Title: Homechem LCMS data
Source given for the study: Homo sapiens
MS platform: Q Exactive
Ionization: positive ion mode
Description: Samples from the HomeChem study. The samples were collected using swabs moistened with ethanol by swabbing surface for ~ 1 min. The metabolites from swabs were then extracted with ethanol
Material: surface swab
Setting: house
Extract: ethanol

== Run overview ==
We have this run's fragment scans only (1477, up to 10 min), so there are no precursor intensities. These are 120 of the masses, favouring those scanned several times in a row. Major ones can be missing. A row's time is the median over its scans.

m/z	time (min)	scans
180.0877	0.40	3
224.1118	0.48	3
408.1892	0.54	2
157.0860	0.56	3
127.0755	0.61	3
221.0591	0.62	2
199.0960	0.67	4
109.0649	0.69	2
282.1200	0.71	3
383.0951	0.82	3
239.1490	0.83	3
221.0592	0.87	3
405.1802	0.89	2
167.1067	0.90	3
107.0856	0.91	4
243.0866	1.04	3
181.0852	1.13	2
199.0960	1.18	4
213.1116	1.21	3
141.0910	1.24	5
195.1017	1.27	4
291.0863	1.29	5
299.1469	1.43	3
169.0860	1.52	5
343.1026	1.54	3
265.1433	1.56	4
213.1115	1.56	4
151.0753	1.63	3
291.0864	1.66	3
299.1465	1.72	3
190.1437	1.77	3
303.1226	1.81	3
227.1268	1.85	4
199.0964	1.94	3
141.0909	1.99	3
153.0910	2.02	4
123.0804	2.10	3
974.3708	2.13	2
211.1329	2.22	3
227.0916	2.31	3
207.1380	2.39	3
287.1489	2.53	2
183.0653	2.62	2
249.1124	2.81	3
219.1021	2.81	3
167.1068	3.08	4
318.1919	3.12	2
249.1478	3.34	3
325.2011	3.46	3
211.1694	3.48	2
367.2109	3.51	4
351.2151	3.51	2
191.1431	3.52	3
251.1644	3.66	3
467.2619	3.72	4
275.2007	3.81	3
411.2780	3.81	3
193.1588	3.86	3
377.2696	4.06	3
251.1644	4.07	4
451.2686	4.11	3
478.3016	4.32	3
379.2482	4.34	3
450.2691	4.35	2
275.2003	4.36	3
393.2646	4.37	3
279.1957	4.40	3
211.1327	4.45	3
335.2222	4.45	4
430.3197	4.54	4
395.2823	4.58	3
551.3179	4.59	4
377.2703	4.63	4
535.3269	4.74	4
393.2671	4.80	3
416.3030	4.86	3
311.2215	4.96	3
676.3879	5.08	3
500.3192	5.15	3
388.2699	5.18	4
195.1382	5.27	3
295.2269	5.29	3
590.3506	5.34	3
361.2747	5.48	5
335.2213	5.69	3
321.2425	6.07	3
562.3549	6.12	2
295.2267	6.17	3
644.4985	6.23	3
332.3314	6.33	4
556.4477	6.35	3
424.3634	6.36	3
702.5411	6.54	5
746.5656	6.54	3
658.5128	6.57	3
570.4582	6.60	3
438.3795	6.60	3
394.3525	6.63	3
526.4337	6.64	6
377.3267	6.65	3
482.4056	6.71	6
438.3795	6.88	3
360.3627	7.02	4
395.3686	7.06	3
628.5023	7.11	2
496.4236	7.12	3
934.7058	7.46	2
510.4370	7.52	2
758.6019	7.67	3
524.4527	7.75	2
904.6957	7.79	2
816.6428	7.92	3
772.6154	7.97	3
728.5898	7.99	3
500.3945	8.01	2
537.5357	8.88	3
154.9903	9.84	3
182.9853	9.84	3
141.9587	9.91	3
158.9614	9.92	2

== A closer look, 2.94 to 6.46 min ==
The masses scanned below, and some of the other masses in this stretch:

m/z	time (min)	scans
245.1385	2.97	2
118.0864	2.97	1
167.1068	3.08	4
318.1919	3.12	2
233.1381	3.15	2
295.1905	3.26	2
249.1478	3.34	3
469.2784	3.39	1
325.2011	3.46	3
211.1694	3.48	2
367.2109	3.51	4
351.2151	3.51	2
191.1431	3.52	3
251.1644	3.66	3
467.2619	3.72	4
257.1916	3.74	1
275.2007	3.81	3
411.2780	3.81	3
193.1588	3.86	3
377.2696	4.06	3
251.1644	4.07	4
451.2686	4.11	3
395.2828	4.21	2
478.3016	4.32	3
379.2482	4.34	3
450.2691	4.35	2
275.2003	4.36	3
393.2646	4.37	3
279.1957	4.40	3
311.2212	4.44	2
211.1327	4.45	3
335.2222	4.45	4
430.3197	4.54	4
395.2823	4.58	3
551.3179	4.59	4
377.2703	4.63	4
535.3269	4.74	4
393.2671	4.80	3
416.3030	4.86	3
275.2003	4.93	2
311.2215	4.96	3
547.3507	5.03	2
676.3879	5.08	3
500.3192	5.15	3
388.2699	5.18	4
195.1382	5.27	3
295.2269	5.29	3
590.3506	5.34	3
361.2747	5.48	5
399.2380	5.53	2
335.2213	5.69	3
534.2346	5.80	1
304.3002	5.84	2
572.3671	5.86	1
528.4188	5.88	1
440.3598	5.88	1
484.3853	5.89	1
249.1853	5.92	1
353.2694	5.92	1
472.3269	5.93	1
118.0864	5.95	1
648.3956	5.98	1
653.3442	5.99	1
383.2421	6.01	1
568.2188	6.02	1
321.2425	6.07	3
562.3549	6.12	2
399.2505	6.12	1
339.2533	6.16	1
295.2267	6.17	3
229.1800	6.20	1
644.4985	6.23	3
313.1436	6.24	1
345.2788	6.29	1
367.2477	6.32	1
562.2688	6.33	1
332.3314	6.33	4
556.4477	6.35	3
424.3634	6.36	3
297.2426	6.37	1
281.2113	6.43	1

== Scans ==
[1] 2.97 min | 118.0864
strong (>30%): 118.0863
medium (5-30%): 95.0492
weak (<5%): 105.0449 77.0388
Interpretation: Tentative composition C5H12NO2+.

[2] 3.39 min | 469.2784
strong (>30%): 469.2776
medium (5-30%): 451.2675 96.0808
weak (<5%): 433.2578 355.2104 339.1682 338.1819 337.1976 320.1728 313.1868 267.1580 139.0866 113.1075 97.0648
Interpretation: Tentatively O=C(O)CCCCCNc1nc(NCCCCCC(=O)O)nc(NCCCCCC(=O)O)n1 or a related isomer (C21H36N6O6, [M+H]+). Class: Fatty Acyls.
Chance of each structure for C21H36N6O6 [M+H]+: O=C(O)CCCCCNc1nc(NCCCCCC(=O)O)nc(NCCCCCC(=O)O)n1 (0.43); something else (0.57)
Annotated peaks: 96.0808: C6H10N+; 97.0648: C6H9O+; 113.1075: C6H13N2+; 139.0866: C7H11N2O+; 313.1868: C14H25N4O4+; 337.1976: C15H25N6O3+; 338.1819: C15H24N5O4+; 451.2675: C21H35N6O5+ loss of H2O; 469.2776: C21H37N6O6+ (precursor)

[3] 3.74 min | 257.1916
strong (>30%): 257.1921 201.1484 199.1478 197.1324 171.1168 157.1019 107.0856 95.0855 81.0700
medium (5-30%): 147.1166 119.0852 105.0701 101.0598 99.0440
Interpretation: Fragments with one fitting formula: 171.1168 C13H15+, 147.1166 C11H15+, 119.0852 C9H11+, 107.0856 C8H11+, 105.0701 C8H9+, 95.0855 C7H11+, 81.0700 C6H9+.

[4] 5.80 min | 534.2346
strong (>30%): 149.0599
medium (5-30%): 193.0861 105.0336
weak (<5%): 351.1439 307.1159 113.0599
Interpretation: Ion C27H36NO10+, likely [M+NH4]+ of C27H32O10; structure open. Class: Benzene and substituted derivatives.
Chance of each structure for C27H32O10 [M+NH4]+: O=C(CCCC(=O)OCCOCCOC(=O)c1ccccc1)OCCOCCOC(=O)c1ccccc1 (in silico) (0.20); something else (0.80)
Annotated peaks: 105.0336: C7H5O+; 113.0599: C6H9O2+; 149.0599: C9H9O2+; 193.0861: C11H13O3+

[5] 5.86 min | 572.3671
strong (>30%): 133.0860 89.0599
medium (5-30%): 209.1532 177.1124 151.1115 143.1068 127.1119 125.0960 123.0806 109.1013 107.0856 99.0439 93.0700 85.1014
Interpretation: Fragments with one fitting formula: 151.1115 C10H15O+, 143.1068 C8H15O2+, 133.0860 C6H13O3+, 127.1119 C8H15O+, 123.0806 C8H11O+, 109.1013 C8H13+, 107.0856 C8H11+, 99.0439 C5H7O2+, 93.0700 C7H9+, 89.0599 C4H9O2+, 85.1014 C6H13+. Possible markers: 133.0860 (polyethylene glycol unit), 89.0599 (polyethylene glycol unit).

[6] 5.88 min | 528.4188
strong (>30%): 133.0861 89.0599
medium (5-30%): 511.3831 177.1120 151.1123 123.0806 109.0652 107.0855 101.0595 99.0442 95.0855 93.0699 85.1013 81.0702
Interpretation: Fragments with one fitting formula: 151.1123 C10H15O+, 133.0861 C6H13O3+, 123.0806 C8H11O+, 109.0652 C7H9O+, 107.0855 C8H11+, 101.0595 C5H9O2+, 99.0442 C5H7O2+, 95.0855 C7H11+, 93.0699 C7H9+, 89.0599 C4H9O2+, 85.1013 C6H13+, 81.0702 C6H9+. Possible markers: 133.0861 (polyethylene glycol unit), 89.0599 (polyethylene glycol unit).

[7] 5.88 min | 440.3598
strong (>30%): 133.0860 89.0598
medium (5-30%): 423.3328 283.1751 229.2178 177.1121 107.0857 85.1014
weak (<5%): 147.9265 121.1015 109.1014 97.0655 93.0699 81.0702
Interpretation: Ion C22H50NO7+, likely [M+NH4]+ of C22H46O7; structure open. Class: Organooxygen compounds.
Chance of each structure for C22H46O7 [M+NH4]+: CCCCCCCCCCOCCOCCOCCOCCOCCOCCO (0.45); CC(C)CCCCCCCOCCOCCOCCOCCOCCOCCO (0.06); something else (0.49)
Annotated peaks: 81.0702: C6H9+; 85.1014: C6H13+; 89.0598: C4H9O2+; 107.0857: C8H11+; 109.1014: C8H13+; 133.0860: C6H13O3+; 177.1121: C8H17O4+; 283.1751: C12H27O7+; 423.3328: C22H47O7+ loss of NH3

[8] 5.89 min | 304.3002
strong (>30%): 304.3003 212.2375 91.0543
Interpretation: Ion formula C21H38N+; adduct and structure open. Class: Benzene and substituted derivatives.
Annotated peaks: 91.0543: C7H7+; 212.2375: C14H30N+ loss of C7H8; 304.3003: C21H38N+ (precursor)

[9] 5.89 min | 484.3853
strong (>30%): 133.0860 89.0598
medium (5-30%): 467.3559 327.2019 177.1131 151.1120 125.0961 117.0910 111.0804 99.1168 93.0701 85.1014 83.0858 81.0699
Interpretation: Tentatively CCCCCCCCCCOCCOCCOCCOCCOCCOCCOCCO or a related isomer (C24H50O8, [M+NH4]+). Class: Organooxygen compounds.
Annotated peaks: 81.0699: C6H9+; 83.0858: C6H11+; 85.1014: C6H13+; 89.0598: C4H9O2+; 93.0701: C7H9+; 99.1168: C7H15+; 111.0804: C7H11O+; 117.0910: C6H13O2+; 133.0860: C6H13O3+; 151.1120: C10H15O+; 177.1131: C8H17O4+; 327.2019: C14H31O8+

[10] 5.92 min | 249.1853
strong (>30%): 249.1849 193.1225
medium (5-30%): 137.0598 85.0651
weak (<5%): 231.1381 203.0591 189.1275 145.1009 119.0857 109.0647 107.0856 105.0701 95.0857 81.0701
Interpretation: Ion C16H25O2+, likely [M+H]+ of C16H24O2; structure open.
Chance of each structure for C16H24O2 [M+H]+: 3',5'-Bis(tert-butyl)-4'-hydroxyacetophenone, CC(=O)c1cc(C(C)(C)C)c(O)c(C(C)(C)C)c1 (0.37); something else (0.63)
Annotated peaks: 81.0701: C6H9+; 85.0651: C5H9O+; 109.0647: C7H9O+; 137.0598: C8H9O2+; 193.1225: C12H17O2+ loss of C4H8; 249.1849: C16H25O2+ (precursor)

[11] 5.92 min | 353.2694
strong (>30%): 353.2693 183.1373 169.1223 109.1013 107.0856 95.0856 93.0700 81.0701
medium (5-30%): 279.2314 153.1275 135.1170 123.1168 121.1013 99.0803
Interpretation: Ion formula C21H37O4+; adduct and structure open.
Annotated peaks: 81.0701: C6H9+; 93.0700: C7H9+; 95.0856: C7H11+; 99.0803: C6H11O+; 107.0856: C8H11+; 109.1013: C8H13+; 121.1013: C9H13+; 123.1168: C9H15+; 135.1170: C10H15+; 153.1275: C10H17O+; 169.1223: C10H17O2+; 183.1373: C11H19O2+; 279.2314: C18H31O2+ loss of C3H6O2; 353.2693: C21H37O4+ (precursor)

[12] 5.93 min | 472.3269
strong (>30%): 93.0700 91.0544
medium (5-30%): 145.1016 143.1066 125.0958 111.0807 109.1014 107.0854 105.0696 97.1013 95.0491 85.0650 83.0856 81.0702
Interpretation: Tentative composition C25H46NO7+.
Annotated peaks: 81.0702: C6H9+; 83.0856: C6H11+; 85.0650: C5H9O+; 91.0544: C7H7+; 93.0700: C7H9+; 95.0491: C6H7O+; 97.1013: C7H13+; 105.0696: C8H9+; 107.0854: C8H11+; 109.1014: C8H13+; 111.0807: C7H11O+; 143.1066: C8H15O2+; 145.1016: C11H13+

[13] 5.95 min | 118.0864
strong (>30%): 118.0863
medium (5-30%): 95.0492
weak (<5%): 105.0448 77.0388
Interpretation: Tentative composition C5H12NO2+.

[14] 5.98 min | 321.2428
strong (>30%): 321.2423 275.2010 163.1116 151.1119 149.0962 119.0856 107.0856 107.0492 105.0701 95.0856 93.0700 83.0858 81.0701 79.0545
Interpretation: Tentatively the lipid FA 18:4;O ethyl ester (C20H32O3, [M+H]+).
Annotated peaks: 79.0545: C6H7+; 81.0701: C6H9+; 83.0858: C6H11+; 93.0700: C7H9+; 95.0856: C7H11+; 105.0701: C8H9+; 107.0492: C7H7O+; 107.0856: C8H11+; 119.0856: C9H11+; 149.0962: C10H13O+; 151.1119: C10H15O+; 163.1116: C11H15O+; 275.2010: C18H27O2+ loss of C2H6O; 321.2423: C20H33O3+ (precursor)

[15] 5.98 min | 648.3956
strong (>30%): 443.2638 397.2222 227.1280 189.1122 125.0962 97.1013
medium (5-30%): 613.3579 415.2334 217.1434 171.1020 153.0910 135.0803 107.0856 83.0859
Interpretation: Ion C32H58NO12+, likely [M+NH4]+ of C32H54O12; structure open.
Annotated peaks: 83.0859: C6H11+; 97.1013: C7H13+; 107.0856: C8H11+; 153.0910: C9H13O2+; 171.1020: C9H15O3+; 189.1122: C9H17O4+; 217.1434: C11H21O4+; 227.1280: C12H19O4+; 397.2222: C21H33O7+; 415.2334: C21H35O8+; 443.2638: C23H39O8+; 613.3579: C32H53O11+ loss of H2O + NH3

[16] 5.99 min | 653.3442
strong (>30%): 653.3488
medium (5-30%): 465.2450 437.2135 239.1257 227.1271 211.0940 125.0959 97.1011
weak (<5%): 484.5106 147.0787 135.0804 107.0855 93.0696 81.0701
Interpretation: Fragments with one fitting formula: 107.0855 C8H11+, 97.1011 C7H13+, 93.0696 C7H9+, 81.0701 C6H9+.

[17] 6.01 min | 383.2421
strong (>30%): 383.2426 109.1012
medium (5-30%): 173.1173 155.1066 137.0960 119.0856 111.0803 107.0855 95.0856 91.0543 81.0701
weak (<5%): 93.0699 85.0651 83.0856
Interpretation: Tentative composition C21H35O6+. This scan alone may not settle the call.
Annotated peaks: 81.0701: C6H9+; 83.0856: C6H11+; 91.0543: C7H7+; 95.0856: C7H11+; 107.0855: C8H11+; 109.1012: C8H13+; 111.0803: C7H11O+; 119.0856: C9H11+; 137.0960: C9H13O+; 155.1066: C9H15O2+; 173.1173: C9H17O3+; 383.2426: C21H35O6+ (precursor)

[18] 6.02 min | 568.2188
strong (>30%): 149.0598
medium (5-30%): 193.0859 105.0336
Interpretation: Ion C30H34NO10+, likely [M+NH4]+ of C30H30O10; structure open.
Chance of each structure for C30H30O10 [M+NH4]+: O=C(OCCOCCOC(=O)c1ccccc1C(=O)OCCOCCOC(=O)c1ccccc1)c1ccccc1 (in silico) (0.19); something else (0.81)
Annotated peaks: 105.0336: C7H5O+; 149.0598: C9H9O2+; 193.0859: C11H13O3+

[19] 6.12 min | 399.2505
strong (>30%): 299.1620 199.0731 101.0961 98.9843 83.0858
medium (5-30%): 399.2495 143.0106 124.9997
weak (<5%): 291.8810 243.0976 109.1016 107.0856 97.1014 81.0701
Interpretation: Tentative: Tri(butoxyethyl)phosphate (C18H39O7P, [M+H]+), CCCCOCCOP(=O)(OCCOCCCC)OCCOCCCC, or a close isomer. Class: Organic acids and derivatives / Organic phosphoric acids and derivatives.
Annotated peaks: 83.0858: C6H11+; 98.9843: H4O4P+; 101.0961: C6H13O+; 124.9997: C2H6O4P+; 143.0106: C2H8O5P+; 199.0731: C6H16O5P+; 299.1620: C12H28O6P+; 399.2495: C18H40O7P+ (precursor)

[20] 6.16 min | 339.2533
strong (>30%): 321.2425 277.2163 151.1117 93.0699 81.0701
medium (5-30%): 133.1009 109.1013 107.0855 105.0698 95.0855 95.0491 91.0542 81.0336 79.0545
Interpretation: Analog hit: FA 18:3;O | [M+H]+ | delta +44.0262 | +C2H4O. So [M+H]+ of C20H34O4. Treat the relationship as a lead only.
Annotated peaks: 79.0545: C6H7+; 81.0336: C5H5O+; 81.0701: C6H9+; 91.0542: C7H7+; 93.0699: C7H9+; 95.0491: C6H7O+; 95.0855: C7H11+; 105.0698: C8H9+; 107.0855: C8H11+; 109.1013: C8H13+; 133.1009: C10H13+; 151.1117: C10H15O+; 277.2163: C18H29O2+ loss of C2H6O2; 321.2425: C20H33O3+ loss of H2O

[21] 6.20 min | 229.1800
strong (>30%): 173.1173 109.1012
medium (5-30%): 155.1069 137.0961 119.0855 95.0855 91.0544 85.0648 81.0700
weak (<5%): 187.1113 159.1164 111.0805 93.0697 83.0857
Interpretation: Ion formula C13H25O3+; adduct and structure open. Class: Fatty Acyls.
Annotated peaks: 81.0700: C6H9+; 85.0648: C5H9O+; 91.0544: C7H7+; 95.0855: C7H11+; 109.1012: C8H13+; 119.0855: C9H11+; 155.1069: C9H15O2+ loss of C4H10O; 173.1173: C9H17O3+ loss of C4H8

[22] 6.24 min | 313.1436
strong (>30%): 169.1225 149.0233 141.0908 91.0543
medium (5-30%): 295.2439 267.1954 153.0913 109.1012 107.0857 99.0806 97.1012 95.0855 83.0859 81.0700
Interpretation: Ion formula C19H21O4+; adduct and structure open. Class: Benzene and substituted derivatives. Possibly formed in the source.
Annotated peaks: 81.0700: C6H9+; 83.0859: C6H11+; 91.0543: C7H7+; 95.0855: C7H11+; 97.1012: C7H13+; 99.0806: C6H11O+; 107.0857: C8H11+; 109.1012: C8H13+; 141.0908: C8H13O2+; 149.0233: C8H5O3+; 153.0913: C9H13O2+

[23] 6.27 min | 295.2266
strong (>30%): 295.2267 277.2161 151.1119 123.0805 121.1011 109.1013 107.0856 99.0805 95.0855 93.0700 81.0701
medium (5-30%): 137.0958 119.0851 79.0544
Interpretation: Ion C18H31O3+, likely [M+H]+ of C18H30O3; structure open.
Annotated peaks: 79.0544: C6H7+; 81.0701: C6H9+; 93.0700: C7H9+; 95.0855: C7H11+; 99.0805: C6H11O+; 107.0856: C8H11+; 109.1013: C8H13+; 119.0851: C9H11+; 121.1011: C9H13+; 123.0805: C8H11O+; 137.0958: C9H13O+; 151.1119: C10H15O+; 277.2161: C18H29O2+ loss of H2O; 295.2267: C18H31O3+ (precursor)

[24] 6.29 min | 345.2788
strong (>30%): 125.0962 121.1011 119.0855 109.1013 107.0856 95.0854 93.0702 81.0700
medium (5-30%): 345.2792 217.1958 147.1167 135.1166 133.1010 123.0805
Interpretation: Ion formula C23H37O2+; adduct and structure open.
Chance of each structure for C23H36O2 [M+H]+: 2,6,10,14-tetramethyl-18-oxononadeca-2,6,10,14-tetraenal, CC(=O)CCC=C(C)CCC=C(C)CCC=C(C)CCC=C(C)C=O (0.13); something else (0.87)
Annotated peaks: 81.0700: C6H9+; 93.0702: C7H9+; 95.0854: C7H11+; 107.0856: C8H11+; 109.1013: C8H13+; 119.0855: C9H11+; 121.1011: C9H13+; 123.0805: C8H11O+; 133.1010: C10H13+; 135.1166: C10H15+; 147.1167: C11H15+; 217.1958: C16H25+; 345.2792: C23H37O2+ (precursor)

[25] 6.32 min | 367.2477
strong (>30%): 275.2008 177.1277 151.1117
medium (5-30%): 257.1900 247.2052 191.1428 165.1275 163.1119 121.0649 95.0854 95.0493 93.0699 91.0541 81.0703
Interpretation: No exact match. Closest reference: FA 18:2;O3 ([M+H-H2O]+ 311.2217), shifted by +56.0262 (+C3H4O). Ion formula C21H35O5+. Treat the relationship as a lead only.
Annotated peaks: 81.0703: C6H9+; 91.0541: C7H7+; 93.0699: C7H9+; 95.0493: C6H7O+; 95.0854: C7H11+; 151.1117: C10H15O+; 163.1119: C11H15O+; 165.1275: C11H17O+; 177.1277: C12H17O+; 191.1428: C13H19O+; 257.1900: C18H25O+; 275.2008: C18H27O2+ loss of C3H8O3

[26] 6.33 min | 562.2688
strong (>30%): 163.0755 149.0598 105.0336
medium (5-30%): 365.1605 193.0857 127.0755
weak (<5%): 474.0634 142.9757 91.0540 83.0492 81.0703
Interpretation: Fragments with one fitting formula: 127.0755 C7H11O2+. Tentative formulas, best first: C26H44NO10S+ 0.25.

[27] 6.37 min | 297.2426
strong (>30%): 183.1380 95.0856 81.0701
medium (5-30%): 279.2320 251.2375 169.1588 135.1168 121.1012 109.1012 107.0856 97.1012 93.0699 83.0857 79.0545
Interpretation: Ion formula C18H33O3+; adduct and structure open.
Annotated peaks: 79.0545: C6H7+; 81.0701: C6H9+; 83.0857: C6H11+; 93.0699: C7H9+; 95.0856: C7H11+; 97.1012: C7H13+; 107.0856: C8H11+; 109.1012: C8H13+; 121.1012: C9H13+; 135.1168: C10H15+; 169.1588: C11H21O+; 183.1380: C11H19O2+; 251.2375: C17H31O+ loss of CH2O2; 279.2320: C18H31O2+ loss of H2O

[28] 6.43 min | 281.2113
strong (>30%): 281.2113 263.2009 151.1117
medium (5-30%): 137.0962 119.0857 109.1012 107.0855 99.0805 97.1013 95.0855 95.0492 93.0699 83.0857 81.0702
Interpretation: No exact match. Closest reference: FA 18:2;O3 ([M+H-2H2O]+ 293.2111), shifted by -12.0000 (-C). That gives C17H29O3+. The scaffold is a hypothesis.
Annotated peaks: 81.0702: C6H9+; 83.0857: C6H11+; 93.0699: C7H9+; 95.0492: C6H7O+; 95.0855: C7H11+; 97.1013: C7H13+; 107.0855: C8H11+; 109.1012: C8H13+; 119.0857: C9H11+; 137.0962: C9H13O+; 151.1117: C10H15O+; 263.2009: C17H27O2+ loss of H2O; 281.2113: C17H29O3+ (precursor)

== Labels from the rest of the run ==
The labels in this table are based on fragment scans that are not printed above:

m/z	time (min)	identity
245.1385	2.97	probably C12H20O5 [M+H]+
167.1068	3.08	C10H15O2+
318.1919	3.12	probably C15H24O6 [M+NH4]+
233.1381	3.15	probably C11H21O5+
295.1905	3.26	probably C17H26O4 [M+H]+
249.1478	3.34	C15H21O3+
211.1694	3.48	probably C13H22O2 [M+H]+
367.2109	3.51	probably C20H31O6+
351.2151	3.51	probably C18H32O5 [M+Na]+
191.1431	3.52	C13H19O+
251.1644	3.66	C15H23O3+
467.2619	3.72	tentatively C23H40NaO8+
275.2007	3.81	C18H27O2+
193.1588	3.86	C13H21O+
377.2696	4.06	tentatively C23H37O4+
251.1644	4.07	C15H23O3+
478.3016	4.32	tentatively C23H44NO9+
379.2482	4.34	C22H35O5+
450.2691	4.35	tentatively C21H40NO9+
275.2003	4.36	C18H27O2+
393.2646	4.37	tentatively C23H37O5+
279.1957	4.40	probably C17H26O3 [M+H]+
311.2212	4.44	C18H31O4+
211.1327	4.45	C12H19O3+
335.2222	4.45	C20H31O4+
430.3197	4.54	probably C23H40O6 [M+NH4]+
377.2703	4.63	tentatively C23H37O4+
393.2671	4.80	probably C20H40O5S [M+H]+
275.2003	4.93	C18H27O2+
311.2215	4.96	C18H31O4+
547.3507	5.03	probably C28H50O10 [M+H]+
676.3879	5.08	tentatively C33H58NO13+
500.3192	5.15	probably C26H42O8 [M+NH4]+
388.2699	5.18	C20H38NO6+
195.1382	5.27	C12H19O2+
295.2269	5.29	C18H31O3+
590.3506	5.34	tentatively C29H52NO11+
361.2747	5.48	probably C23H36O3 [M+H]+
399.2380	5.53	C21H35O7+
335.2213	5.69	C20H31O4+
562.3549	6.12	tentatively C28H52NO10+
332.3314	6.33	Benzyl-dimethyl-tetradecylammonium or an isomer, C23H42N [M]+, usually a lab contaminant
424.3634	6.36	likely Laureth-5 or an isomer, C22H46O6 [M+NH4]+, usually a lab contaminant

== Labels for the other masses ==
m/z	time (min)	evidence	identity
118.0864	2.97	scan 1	tentatively C5H12NO2+
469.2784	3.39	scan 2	tentatively O=C(O)CCCCCNc1nc(NCCCCCC(=O)O)nc(NCCCCCC(=O)O)n1 or an isomer, C21H36N6O6 [M+H]+, usually a lab contaminant
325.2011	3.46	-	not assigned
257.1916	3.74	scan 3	not assigned
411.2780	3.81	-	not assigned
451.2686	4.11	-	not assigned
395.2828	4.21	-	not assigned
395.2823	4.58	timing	probably [M+H-H2O]+ of the molecule that gives 430.3197 (C23H40O6)
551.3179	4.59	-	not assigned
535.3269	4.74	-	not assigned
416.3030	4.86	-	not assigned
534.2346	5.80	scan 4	probably C27H32O10 [M+NH4]+
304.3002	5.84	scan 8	C21H38N+
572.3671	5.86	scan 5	not assigned
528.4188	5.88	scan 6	not assigned
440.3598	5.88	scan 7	probably C22H46O7 [M+NH4]+
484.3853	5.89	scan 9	tentatively CCCCCCCCCCOCCOCCOCCOCCOCCOCCOCCO or an isomer, C24H50O8 [M+NH4]+, usually a lab contaminant
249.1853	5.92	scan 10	probably C16H24O2 [M+H]+
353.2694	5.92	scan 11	C21H37O4+
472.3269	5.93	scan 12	tentatively C25H46NO7+
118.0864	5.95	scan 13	tentatively C5H12NO2+
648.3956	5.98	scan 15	probably C32H54O12 [M+NH4]+
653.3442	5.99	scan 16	not assigned
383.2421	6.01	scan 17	tentatively C21H35O6+
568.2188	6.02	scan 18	probably C30H30O10 [M+NH4]+
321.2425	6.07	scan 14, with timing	tentatively FA 18:4;O ethyl ester, C20H32O3 [M+H]+, though it may just be [M+H-H2O]+ of the molecule that gives 339.2533 (C20H34O4)
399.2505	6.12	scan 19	tentatively Tri(butoxyethyl)phosphate or an isomer, C18H39O7P [M+H]+, usually a lab contaminant
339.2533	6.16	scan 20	probably C20H34O4 [M+H]+
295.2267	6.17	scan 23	probably C18H30O3 [M+H]+
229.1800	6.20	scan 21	C13H25O3+
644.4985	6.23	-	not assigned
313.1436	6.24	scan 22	C19H21O4+
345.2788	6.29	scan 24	C23H37O2+
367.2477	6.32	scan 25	C21H35O5+
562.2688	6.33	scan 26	not assigned
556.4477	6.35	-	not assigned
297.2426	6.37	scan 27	C18H33O3+
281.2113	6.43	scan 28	C17H29O3+

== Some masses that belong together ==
- At 4.54 min, 2 masses probably come from one molecule, C23H40O6: 430.3197 [M+NH4]+ and 395.2823 [M+H-H2O]+.